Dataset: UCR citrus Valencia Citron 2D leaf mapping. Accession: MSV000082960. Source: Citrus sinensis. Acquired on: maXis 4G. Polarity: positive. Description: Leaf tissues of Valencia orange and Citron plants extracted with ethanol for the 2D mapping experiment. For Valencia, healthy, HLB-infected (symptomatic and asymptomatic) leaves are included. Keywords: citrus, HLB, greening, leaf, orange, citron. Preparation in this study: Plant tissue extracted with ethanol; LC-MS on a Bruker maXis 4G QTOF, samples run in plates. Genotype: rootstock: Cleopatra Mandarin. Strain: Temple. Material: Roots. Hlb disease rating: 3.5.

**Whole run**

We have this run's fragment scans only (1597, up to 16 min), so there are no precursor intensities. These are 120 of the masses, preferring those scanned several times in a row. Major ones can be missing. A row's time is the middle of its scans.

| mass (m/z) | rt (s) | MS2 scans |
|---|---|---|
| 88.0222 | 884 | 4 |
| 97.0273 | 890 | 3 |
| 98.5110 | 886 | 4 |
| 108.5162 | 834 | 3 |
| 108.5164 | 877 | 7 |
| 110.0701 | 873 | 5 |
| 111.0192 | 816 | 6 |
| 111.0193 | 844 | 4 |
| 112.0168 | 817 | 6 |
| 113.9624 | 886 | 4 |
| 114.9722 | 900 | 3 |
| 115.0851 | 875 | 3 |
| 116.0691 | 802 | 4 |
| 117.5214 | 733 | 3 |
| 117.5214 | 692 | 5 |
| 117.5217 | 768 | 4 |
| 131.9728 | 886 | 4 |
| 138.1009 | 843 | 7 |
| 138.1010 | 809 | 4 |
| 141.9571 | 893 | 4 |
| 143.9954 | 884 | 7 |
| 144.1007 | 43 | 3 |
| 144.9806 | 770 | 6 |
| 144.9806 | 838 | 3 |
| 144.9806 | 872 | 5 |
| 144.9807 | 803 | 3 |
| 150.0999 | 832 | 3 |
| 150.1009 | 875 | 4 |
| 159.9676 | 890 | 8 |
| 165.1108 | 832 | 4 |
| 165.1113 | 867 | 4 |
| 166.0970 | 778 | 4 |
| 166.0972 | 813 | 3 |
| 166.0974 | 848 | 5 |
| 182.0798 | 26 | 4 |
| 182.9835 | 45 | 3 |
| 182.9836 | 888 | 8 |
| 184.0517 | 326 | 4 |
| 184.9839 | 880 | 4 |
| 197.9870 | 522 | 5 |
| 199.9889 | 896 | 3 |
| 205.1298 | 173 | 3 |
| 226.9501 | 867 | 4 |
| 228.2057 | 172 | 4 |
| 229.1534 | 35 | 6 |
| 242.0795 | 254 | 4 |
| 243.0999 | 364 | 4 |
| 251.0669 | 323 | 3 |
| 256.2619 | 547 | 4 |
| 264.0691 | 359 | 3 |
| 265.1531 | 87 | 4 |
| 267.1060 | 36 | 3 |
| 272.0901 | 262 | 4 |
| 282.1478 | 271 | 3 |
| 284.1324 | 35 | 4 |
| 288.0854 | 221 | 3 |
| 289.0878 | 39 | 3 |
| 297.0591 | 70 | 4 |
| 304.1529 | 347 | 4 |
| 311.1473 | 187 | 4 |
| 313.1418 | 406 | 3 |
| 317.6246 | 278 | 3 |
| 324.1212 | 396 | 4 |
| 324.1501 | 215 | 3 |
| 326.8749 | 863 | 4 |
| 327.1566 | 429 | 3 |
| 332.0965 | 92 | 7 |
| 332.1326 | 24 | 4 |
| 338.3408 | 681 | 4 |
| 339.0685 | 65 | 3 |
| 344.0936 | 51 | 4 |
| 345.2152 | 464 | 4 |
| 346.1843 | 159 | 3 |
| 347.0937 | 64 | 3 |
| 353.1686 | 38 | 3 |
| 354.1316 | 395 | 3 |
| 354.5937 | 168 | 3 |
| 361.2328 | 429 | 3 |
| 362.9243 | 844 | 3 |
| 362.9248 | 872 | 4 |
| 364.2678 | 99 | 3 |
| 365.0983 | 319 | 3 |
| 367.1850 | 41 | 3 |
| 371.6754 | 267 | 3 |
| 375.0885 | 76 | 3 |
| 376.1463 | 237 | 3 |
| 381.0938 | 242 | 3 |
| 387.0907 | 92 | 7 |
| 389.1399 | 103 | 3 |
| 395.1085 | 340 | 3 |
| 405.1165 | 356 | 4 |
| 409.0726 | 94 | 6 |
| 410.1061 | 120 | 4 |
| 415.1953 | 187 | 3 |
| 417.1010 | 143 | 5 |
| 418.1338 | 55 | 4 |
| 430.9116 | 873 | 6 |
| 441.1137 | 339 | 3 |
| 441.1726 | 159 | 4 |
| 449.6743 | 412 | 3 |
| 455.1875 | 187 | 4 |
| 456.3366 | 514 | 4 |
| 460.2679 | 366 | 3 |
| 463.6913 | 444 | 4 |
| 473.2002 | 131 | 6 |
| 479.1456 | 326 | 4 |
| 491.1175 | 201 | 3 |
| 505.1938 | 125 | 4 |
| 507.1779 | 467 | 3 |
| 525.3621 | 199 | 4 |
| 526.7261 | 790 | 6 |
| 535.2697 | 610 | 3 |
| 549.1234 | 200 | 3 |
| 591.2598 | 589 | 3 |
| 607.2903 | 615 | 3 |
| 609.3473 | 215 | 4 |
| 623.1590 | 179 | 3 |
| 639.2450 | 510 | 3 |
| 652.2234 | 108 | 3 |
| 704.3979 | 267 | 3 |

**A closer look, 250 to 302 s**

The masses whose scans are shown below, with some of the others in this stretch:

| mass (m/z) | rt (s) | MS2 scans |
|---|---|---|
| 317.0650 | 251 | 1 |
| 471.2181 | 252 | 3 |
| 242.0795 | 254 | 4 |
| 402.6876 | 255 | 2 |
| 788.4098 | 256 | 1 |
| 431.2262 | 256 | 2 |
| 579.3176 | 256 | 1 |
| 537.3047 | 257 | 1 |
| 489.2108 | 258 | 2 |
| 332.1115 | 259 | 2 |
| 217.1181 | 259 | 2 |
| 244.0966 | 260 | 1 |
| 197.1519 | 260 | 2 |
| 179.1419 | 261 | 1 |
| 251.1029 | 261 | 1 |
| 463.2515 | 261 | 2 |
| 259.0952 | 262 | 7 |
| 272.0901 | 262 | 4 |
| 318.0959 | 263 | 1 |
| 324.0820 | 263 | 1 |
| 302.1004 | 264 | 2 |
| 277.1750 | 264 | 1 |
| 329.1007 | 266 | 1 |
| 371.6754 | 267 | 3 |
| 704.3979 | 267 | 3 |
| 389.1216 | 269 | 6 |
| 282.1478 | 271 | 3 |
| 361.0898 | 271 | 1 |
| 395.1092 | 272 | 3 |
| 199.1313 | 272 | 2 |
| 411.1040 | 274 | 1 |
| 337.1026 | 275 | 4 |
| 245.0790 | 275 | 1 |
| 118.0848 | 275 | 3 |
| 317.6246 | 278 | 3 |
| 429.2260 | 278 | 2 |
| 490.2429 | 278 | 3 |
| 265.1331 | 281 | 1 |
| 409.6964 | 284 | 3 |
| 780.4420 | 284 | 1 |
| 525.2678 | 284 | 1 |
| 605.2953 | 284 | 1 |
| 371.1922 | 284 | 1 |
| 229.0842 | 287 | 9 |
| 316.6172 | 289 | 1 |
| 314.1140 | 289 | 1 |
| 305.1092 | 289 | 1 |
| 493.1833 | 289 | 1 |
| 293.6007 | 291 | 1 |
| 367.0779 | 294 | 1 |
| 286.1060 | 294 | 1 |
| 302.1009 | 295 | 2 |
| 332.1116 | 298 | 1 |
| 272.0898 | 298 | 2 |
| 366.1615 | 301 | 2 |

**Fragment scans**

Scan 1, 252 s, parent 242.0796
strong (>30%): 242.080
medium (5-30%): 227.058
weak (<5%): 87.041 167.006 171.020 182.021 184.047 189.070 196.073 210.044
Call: Ion formula C14H12NO3+; adduct and structure open.

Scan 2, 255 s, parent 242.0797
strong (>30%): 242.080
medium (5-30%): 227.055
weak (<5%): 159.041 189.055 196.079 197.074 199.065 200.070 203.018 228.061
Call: Likely formula C14H11NO3 ([M+H]+, ion C14H12NO3+).
Annotated peaks: 242.080 = C14H12NO3+ precursor; 227.055 = C13H9NO3+•; 200.070 = C12H10NO2+ (loss of C2H2O)
Possible structures for C14H13NO4 [M+H-H2O]+ (probability): Skimmianine, COc1ccc2c(OC)c3ccoc3nc2c1OC (15%); Maculosidine, COc1cc(OC)c2nc3occc3c(OC)c2c1 (3%); other (82%)

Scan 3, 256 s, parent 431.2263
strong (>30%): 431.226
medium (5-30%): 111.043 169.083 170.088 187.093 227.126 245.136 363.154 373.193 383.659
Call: Best ion formula, uncertain: C21H35O9+. This scan alone may not settle the call.

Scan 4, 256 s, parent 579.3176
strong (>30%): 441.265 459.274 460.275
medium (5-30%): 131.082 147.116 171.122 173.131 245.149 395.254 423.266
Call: Best ion formula, uncertain: C31H47O10+. This scan alone may not settle the call.
Annotated peaks: 459.274 = C27H39O6+ (loss of C4H8O4); 441.265 = C20H41O10+ (loss of C11H6); 395.254 = C26H35O3+ (loss of C5H12O7); 173.131 = C13H17+; 147.116 = C11H15+

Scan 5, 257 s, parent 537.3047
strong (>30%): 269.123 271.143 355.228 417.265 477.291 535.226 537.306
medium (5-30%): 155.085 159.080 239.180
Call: Ion formula C29H45O9+; adduct and structure open. This scan alone may not settle the call.

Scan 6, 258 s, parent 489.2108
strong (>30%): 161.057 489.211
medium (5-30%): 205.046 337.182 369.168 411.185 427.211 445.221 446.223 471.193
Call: Ion formula C26H33O9+; adduct and structure open. This scan alone may not settle the call.

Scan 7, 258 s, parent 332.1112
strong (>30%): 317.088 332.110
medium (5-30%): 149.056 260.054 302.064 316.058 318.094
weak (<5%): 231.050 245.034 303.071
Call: Likely formula C17H17NO6 ([M+H]+, ion C17H18NO6+).
Annotated peaks: 332.110 = C17H18NO6+ precursor; 317.088 = C16H15NO6+•; 302.064 = C15H12NO6+ (loss of C2H6); 260.054 = C13H10NO5+ (loss of C4H8O)

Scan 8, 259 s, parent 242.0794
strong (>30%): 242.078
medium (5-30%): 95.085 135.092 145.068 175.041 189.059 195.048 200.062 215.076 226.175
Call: Best ion formula, uncertain: C14H12NO3+. This scan alone may not settle the call.

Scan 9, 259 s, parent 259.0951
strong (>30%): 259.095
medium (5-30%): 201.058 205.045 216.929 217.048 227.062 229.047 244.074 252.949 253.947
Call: Ion formula C15H15O4+; adduct and structure open.

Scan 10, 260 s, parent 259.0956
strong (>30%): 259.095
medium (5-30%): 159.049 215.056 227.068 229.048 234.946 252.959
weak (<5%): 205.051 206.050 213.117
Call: Likely formula C15H14O4 ([M+H]+, ion C15H15O4+).

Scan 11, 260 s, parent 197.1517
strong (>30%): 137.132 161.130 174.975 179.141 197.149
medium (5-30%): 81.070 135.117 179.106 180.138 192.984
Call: Ion formula C12H21O2+; adduct and structure open.
Annotated peaks: 179.141 = C12H19O+ (loss of H2O); 137.132 = C10H17+ (loss of C2H4O2); 135.117 = C10H15+ (loss of C2H6O2); 81.070 = C6H9+ (loss of C6H12O2)
Possible structures for C12H20O2 [M+H]+ (probability): 6-Dodecen-4-olide, CCCCCC=CCC1CCC(=O)O1 (24%); 6,6,10-trimethyl-1-oxaspiro[4.5]decan-2-one, CC1CCCC(C)(C)C12CCC(=O)O2 (8%); 5-[(E)-oct-3-enyl]oxolan-2-one, CCCCC=CCCC1CCC(=O)O1 (8%); other (60%)

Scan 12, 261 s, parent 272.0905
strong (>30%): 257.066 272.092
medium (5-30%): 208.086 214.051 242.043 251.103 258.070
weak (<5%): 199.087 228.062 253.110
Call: Likely formula C15H13NO4 ([M+H]+, ion C15H14NO4+). This scan alone may not settle the call.
Annotated peaks: 272.092 = C15H14NO4+ precursor; 257.066 = C14H11NO4+•; 242.043 = C13H8NO4+ (loss of C2H6); 228.062 = C13H10NO3+ (loss of C2H4O)

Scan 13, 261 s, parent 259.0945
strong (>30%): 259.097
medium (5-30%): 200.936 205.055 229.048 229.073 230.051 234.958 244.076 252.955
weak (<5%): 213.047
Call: Formula: undetermined. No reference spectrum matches.

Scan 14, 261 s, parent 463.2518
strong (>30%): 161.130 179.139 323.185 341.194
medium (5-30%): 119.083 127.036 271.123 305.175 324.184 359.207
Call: Formula: undetermined. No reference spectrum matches.

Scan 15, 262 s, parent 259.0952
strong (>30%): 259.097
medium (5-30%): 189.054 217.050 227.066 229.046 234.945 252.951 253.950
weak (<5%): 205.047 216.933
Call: Likely formula C15H14O4 ([M+H]+, ion C15H15O4+).

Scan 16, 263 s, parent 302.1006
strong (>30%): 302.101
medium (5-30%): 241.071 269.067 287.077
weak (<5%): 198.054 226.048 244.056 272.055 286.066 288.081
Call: Likely formula C16H15NO5 ([M+H]+, ion C16H16NO5+). Class: Quinolines and derivatives.
Annotated peaks: 302.101 = C16H16NO5+ precursor; 287.077 = C15H13NO5+•; 272.055 = C14H10NO5+ (loss of C2H6); 269.067 = C15H11NO4+•; 241.071 = C14H11NO3+•; 226.048 = C13H8NO3+ (loss of C3H8O2); 198.054 = C12H8NO2+ (loss of C4H8O3)
Possible structures for C16H15NO5 [M+H]+ (probability): Citpressine I, COc1cc(O)c2c(=O)c3ccc(O)c(OC)c3n(C)c2c1 (15%); grandisine I, COc1cc(O)c2c(=O)c3ccc(OC)c(O)c3n(C)c2c1 (5%); other (80%)

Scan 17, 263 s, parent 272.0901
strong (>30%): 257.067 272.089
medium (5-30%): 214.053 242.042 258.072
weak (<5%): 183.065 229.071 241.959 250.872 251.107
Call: Ion formula C15H14NO4+; adduct and structure open. This scan alone may not settle the call.
Annotated peaks: 272.089 = C15H14NO4+ precursor; 257.067 = C14H11NO4+•; 242.042 = C13H8NO4+ (loss of C2H6)

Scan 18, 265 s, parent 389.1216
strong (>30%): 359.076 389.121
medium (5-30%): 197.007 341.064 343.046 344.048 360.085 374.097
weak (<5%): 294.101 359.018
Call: Likely formula C20H20O8 ([M+H]+, ion C20H21O8+). Class: Flavonoids.
Annotated peaks: 389.121 = C20H21O8+ precursor; 374.097 = C19H18O8+•; 359.076 = C18H15O8+ (loss of C2H6); 341.064 = C18H13O7+; 197.007 = C8H5O6+ (loss of C12H16O2)

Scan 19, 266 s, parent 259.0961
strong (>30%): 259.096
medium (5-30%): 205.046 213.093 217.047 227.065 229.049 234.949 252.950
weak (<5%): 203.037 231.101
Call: Best ion formula, uncertain: C15H15O4+.

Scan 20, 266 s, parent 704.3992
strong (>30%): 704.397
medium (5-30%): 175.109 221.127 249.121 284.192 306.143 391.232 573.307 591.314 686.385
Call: Best ion formula, uncertain: C34H54N7O9+. This scan alone may not settle the call.
Annotated peaks: 704.397 = C34H54N7O9+ precursor; 686.385 = C34H52N7O8+ (loss of H2O); 284.192 = C9H26N5O5+; 249.121 = C13H17N2O3+; 221.127 = C12H17N2O2+; 175.109 = C10H13N3+•

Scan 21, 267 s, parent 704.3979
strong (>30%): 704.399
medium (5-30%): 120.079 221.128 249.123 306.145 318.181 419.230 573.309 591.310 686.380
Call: Formula: undetermined. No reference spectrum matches.

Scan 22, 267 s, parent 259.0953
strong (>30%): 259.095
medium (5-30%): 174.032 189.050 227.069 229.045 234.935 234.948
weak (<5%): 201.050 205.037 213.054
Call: Ion formula C15H15O4+; adduct and structure open.

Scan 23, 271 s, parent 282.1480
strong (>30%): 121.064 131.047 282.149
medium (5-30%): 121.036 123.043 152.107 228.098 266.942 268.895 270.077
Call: Formula candidates: C18H20NO2+ 0.80. Top candidate: [M+H]+ of C18H19NO2. Assuming C18H20NO2+: fragments: 131.047 C9H7O+, 123.043 C7H7O2+, 121.064 C8H9O+. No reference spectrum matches.

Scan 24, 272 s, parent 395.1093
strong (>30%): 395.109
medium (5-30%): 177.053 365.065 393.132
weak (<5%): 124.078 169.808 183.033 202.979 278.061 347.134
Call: Best ion formula, uncertain: C20H20NaO7+. This scan alone may not settle the call.

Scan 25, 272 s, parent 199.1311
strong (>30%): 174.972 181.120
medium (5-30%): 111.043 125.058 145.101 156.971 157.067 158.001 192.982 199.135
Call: Best ion formula, uncertain: C11H19O3+. This scan alone may not settle the call. Some main peaks are unassigned, so the spectrum may be mixed.

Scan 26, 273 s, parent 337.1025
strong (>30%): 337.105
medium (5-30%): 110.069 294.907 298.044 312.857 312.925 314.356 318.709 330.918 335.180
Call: Best ion formula, uncertain: C18H18NaO5+. This ion alone may not settle the call.

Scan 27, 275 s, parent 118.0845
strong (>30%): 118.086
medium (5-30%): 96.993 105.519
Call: Best ion formula, uncertain: C5H12NO2+. This scan alone may not settle the call.

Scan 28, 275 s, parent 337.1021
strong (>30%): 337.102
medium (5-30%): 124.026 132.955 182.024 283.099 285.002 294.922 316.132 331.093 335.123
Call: Best ion formula, uncertain: C18H18NaO5+.

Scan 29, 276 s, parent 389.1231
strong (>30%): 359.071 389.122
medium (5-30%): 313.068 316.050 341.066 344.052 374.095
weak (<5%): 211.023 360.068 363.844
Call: Best ion formula, uncertain: C20H21O8+.
Annotated peaks: 389.122 = C20H21O8+ precursor; 374.095 = C19H18O8+•; 359.071 = C18H15O8+ (loss of C2H6); 313.068 = C17H13O6+ (loss of C3H8O2); 211.023 = C9H7O6+ (loss of C11H14O2)

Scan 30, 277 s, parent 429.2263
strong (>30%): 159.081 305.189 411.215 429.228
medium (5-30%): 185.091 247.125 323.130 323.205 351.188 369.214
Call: Losses from the precursor: H2O to 411.215. Formula: undetermined. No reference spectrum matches.

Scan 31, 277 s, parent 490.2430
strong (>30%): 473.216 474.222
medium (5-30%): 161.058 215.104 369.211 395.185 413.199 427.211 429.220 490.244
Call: Best ion formula, uncertain: C26H36NO8+. This scan alone may not settle the call.
Annotated peaks: 490.244 = C26H36NO8+ precursor; 473.216 = C26H33O8+ (loss of NH3); 427.211 = C25H31O6+ (loss of CH5NO2); 413.199 = C20H31NO8+•; 395.185 = C24H27O5+; 369.211 = C19H31NO6+•; 215.104 = C14H15O2+; 161.058 = C10H9O2+

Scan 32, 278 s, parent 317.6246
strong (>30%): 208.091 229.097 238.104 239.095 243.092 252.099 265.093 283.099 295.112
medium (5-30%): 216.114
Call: Formula: undetermined. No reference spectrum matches.

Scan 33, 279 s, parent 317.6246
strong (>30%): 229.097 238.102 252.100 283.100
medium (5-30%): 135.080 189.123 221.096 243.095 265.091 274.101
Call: Formula: undetermined. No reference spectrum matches.

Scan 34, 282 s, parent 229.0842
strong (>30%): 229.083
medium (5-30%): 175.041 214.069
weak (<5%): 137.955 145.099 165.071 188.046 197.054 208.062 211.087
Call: Best ion formula, uncertain: C14H13O3+.

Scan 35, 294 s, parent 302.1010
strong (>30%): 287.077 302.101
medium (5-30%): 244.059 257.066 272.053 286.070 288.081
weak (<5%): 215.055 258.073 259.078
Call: Likely formula C16H15NO5 ([M+H]+, ion C16H16NO5+).
Annotated peaks: 302.101 = C16H16NO5+ precursor; 287.077 = C15H13NO5+•; 286.070 = C15H12NO5+ (loss of CH4); 272.053 = C14H10NO5+ (loss of C2H6); 258.073 = C14H12NO4+ (loss of C2H4O); 244.059 = C13H10NO4+ (loss of C3H6O)
Possible structures for C16H15NO5 [M+H]+ (probability): Citpressine I, COc1cc(O)c2c(=O)c3ccc(O)c(OC)c3n(C)c2c1 (32%); grandisine I, COc1cc(O)c2c(=O)c3ccc(OC)c(O)c3n(C)c2c1 (9%); other (59%)

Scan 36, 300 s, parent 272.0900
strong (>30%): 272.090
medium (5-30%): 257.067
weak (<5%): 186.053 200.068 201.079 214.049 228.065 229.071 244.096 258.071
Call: Likely formula C15H13NO4 ([M+H]+, ion C15H14NO4+).
Annotated peaks: 272.090 = C15H14NO4+ precursor; 257.067 = C14H11NO4+•; 244.096 = C14H14NO3+ (loss of CO); 229.071 = C13H11NO3+•; 228.065 = C13H10NO3+ (loss of C2H4O); 214.049 = C12H8NO3+ (loss of C3H6O); 200.068 = C12H10NO2+ (loss of C3H4O2)
Possible structures for C15H13NO4 [M+H]+ (probability): 6,8-dimethoxy-3-methyl-9H-carbazole-1,4-dione, COc1cc(OC)c2[nH]c3c(c2c1)C(=O)C(C)=CC3=O (10%); 5,7-dimethoxy-3-methyl-9H-carbazole-1,4-dione, COc1cc(OC)c2c3c([nH]c2c1)C(=O)C=C(C)C3=O (7%); 3,6-dimethoxy-2-methyl-9H-carbazole-1,4-dione, COC1=C(C)C(=O)c2[nH]c3ccc(OC)cc3c2C1=O (4%); 8-hydroxy-3,7-dimethoxy-4-methylindeno[1,2-b]pyridin-5-one, COc1cc2c(cc1O)-c1ncc(OC)c(C)c1C2=O (3%); other (76%)

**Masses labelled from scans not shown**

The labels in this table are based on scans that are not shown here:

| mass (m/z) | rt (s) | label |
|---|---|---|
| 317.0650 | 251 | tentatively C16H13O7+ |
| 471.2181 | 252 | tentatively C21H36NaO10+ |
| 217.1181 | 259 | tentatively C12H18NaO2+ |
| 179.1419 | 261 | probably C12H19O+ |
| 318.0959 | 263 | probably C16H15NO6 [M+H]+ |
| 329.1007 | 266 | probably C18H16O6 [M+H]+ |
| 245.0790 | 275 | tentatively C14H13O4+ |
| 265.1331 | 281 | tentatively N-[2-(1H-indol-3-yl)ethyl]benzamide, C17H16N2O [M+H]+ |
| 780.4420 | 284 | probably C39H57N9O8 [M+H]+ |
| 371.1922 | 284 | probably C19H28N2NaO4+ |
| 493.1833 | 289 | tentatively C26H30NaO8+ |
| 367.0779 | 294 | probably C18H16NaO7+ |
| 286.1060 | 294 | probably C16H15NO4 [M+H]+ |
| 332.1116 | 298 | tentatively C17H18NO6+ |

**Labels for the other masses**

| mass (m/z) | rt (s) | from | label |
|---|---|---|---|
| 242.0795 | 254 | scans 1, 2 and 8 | probably C14H11NO3 [M+H]+ |
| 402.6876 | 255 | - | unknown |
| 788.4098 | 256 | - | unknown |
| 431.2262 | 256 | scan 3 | tentatively C21H35O9+ |
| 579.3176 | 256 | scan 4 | tentatively C31H47O10+ |
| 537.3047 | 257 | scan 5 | probably C29H45O9+ |
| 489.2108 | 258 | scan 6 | probably C26H33O9+ |
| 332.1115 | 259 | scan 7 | probably C17H17NO6 [M+H]+ |
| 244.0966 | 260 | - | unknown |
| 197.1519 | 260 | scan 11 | C12H21O2+ |
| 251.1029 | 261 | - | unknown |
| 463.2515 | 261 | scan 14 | unknown |
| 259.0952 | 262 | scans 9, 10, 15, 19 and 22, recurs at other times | probably C15H14O4 [M+H]+ (perhaps background, or a peak's tail) |
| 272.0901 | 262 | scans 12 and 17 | probably C15H13NO4 [M+H]+ |
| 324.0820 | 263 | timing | probably [M+Na]+ of the molecule that gives 302.1004 (C16H15NO5) |
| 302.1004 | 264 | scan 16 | probably C16H15NO5 [M+H]+ |
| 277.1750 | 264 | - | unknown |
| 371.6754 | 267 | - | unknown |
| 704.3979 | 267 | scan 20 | tentatively C34H54N7O9+ |
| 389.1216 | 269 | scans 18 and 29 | probably C20H20O8 [M+H]+ |
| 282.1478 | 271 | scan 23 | unknown |
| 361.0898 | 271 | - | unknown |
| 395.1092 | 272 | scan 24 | tentatively C20H20NaO7+ |
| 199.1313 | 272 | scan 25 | tentatively C11H19O3+ (the spectrum may be mixed) |
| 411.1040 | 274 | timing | probably [M+Na]+ of the molecule that gives 389.1216 (C20H20O8) |
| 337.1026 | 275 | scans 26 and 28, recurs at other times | tentatively C18H18NaO5+ (perhaps background, or a peak's tail) |
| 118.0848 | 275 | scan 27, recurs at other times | tentatively C5H12NO2+ (perhaps background, or a peak's tail) |
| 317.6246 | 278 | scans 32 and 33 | unknown |
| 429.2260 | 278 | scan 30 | unknown |
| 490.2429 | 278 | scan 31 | tentatively C26H36NO8+ |
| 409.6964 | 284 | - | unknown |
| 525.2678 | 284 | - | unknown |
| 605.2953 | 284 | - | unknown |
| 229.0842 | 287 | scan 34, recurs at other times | tentatively C14H13O3+ (perhaps background, or a peak's tail) |
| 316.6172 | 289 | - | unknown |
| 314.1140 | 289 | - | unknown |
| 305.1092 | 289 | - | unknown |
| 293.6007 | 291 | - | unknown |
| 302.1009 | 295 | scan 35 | probably C16H15NO5 [M+H]+ |
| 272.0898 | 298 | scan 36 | probably C15H13NO4 [M+H]+ |
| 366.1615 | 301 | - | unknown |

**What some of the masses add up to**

- At 264 s, 2 masses probably come from one molecule, C16H15NO5: 302.1004 [M+H]+ and 324.0820 [M+Na]+.
- At 269 s, 2 masses probably come from one molecule, C20H20O8: 389.1216 [M+H]+ and 411.1040 [M+Na]+.